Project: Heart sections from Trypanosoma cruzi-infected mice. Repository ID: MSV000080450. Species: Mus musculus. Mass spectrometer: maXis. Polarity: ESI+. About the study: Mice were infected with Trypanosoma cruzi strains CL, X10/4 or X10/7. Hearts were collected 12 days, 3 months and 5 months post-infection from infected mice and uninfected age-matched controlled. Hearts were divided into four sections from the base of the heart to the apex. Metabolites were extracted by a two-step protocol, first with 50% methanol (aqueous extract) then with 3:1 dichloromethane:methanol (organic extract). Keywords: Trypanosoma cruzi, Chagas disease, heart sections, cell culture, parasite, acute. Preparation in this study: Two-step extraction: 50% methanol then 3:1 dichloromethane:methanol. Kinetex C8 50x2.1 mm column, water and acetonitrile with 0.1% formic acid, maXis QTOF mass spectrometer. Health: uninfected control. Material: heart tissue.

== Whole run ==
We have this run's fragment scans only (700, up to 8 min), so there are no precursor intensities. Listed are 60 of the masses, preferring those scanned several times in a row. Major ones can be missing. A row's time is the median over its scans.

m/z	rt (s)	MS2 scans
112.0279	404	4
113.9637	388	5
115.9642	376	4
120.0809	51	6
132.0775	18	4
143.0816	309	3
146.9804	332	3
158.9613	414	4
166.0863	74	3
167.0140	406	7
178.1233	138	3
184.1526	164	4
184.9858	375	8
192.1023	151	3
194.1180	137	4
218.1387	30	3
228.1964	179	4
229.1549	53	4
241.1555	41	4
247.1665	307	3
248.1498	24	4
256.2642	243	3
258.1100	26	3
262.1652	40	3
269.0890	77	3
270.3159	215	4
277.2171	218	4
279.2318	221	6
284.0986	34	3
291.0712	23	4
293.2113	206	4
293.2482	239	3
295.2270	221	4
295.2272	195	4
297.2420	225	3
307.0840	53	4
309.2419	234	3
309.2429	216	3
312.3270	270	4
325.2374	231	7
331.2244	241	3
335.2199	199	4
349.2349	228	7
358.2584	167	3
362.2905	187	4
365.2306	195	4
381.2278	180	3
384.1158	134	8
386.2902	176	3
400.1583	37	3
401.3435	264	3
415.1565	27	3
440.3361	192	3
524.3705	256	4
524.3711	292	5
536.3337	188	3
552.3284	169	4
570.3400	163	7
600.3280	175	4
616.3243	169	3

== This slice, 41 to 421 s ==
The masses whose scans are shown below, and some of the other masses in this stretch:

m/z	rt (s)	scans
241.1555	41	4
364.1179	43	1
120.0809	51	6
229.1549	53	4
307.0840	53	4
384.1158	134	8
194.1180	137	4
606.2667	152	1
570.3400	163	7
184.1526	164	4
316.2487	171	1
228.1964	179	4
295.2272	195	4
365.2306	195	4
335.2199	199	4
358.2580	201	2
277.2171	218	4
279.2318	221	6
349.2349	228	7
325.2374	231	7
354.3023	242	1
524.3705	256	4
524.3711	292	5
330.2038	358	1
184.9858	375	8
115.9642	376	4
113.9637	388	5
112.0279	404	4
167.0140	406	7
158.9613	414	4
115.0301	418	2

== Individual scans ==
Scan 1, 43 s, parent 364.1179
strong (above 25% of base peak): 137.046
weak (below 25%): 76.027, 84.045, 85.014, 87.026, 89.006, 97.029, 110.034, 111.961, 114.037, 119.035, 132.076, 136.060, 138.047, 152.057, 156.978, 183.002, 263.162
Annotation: Tentative formulas, best first: C13H22N3O7S+ 0.10.

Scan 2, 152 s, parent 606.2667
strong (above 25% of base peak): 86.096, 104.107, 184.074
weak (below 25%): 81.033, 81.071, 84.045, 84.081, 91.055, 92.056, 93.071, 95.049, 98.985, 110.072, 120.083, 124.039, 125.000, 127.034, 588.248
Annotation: Low-mass fragments fit 104.107 C5H14NO+, 93.071 C7H9+, 86.096 C5H12N+, 84.081 C5H10N+, 81.071 C6H9+.

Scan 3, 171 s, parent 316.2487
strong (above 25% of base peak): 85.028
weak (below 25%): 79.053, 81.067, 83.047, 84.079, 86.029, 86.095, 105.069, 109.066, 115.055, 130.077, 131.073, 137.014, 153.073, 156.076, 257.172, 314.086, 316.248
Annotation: Ion formula probably C17H34NO4+. Class: Fatty Acyls.
Peaks:
79.053 = C6H7+
85.028 = C4H5O2+
86.095 = C5H12N+
105.069 = C8H9+
109.066 = C7H9O+
115.055 = C9H7+
257.172 = C14H25O4+ (loss of C3H9N)
316.248 = precursor

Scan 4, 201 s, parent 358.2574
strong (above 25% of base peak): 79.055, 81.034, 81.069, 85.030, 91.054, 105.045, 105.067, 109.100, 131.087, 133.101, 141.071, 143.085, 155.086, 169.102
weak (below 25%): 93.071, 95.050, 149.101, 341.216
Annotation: Ion formula probably C19H36NO5+. This scan alone may not settle the call.
Peaks:
79.055 = C6H7+
81.034 = C5H5O+
81.069 = C6H9+
91.054 = C7H7+
93.071 = C7H9+
95.050 = C6H7O+
109.100 = C8H13+
131.087 = C10H11+
133.101 = C10H13+
141.071 = C11H9+
143.085 = C11H11+
155.086 = C12H11+
169.102 = C13H13+

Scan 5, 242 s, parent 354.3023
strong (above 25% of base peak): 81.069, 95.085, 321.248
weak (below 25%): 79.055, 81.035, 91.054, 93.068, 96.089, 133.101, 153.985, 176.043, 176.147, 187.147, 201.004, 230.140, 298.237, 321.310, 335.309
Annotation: Ion formula probably C21H40NO3+.
Peaks:
79.055 = C6H7+
81.035 = C5H5O+
81.069 = C6H9+
91.054 = C7H7+
95.085 = C7H11+
133.101 = C10H13+
187.147 = C14H19+
298.237 = C17H32NO3+ (loss of C4H8)

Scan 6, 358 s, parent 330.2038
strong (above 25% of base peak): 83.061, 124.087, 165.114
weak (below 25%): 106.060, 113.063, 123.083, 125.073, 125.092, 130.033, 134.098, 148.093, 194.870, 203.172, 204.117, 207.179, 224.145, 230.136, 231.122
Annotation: Low-mass fragments fit 125.073 C6H9N2O+, 83.061 C4H7N2+.

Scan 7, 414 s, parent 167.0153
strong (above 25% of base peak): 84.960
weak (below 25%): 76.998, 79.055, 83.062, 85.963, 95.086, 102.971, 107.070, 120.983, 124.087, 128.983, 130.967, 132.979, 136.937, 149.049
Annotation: Reads as inorganic or metal-containing ion.

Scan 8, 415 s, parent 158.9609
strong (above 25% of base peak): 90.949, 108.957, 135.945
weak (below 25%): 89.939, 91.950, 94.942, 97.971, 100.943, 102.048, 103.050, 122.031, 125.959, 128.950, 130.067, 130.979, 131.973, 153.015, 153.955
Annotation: Reads as inorganic or metal-containing ion. This scan alone may not settle the call.

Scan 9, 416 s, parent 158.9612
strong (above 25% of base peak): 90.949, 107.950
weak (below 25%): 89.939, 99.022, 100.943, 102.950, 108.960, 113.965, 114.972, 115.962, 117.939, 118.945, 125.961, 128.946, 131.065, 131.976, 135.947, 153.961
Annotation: Reads as inorganic or metal-containing ion.

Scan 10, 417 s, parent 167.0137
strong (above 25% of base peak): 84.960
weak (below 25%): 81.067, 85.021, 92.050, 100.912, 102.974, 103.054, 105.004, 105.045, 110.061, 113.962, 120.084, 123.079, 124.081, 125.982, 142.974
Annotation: Reads as inorganic or metal-containing ion.

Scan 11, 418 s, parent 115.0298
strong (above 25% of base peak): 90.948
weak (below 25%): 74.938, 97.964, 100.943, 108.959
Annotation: Reads as inorganic or metal-containing ion.

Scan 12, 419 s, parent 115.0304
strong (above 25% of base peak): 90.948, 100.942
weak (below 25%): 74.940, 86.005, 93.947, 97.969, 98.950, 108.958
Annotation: Reads as inorganic or metal-containing ion. This scan alone may not settle the call.

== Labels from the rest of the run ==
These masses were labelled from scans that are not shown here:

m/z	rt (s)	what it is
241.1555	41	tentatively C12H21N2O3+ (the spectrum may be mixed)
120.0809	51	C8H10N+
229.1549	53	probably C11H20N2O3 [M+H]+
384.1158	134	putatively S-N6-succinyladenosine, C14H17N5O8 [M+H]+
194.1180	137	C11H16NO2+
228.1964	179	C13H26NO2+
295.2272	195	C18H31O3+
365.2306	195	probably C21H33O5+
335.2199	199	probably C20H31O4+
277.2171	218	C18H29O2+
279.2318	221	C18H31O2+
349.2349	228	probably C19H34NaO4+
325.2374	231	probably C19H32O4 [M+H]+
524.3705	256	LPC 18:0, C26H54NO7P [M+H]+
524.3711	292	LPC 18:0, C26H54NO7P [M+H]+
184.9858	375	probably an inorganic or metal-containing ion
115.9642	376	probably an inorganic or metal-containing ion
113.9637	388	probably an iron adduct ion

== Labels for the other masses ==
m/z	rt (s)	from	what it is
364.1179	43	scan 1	unlabelled
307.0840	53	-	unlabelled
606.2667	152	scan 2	unlabelled
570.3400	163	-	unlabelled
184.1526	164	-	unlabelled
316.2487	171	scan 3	tentatively C17H34NO4+
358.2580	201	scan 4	tentatively C19H36NO5+
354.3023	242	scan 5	tentatively C21H40NO3+
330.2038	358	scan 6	unlabelled
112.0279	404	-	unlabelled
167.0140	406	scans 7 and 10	probably an inorganic or metal-containing ion
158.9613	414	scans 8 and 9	probably an inorganic or metal-containing ion
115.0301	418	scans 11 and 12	probably an inorganic or metal-containing ion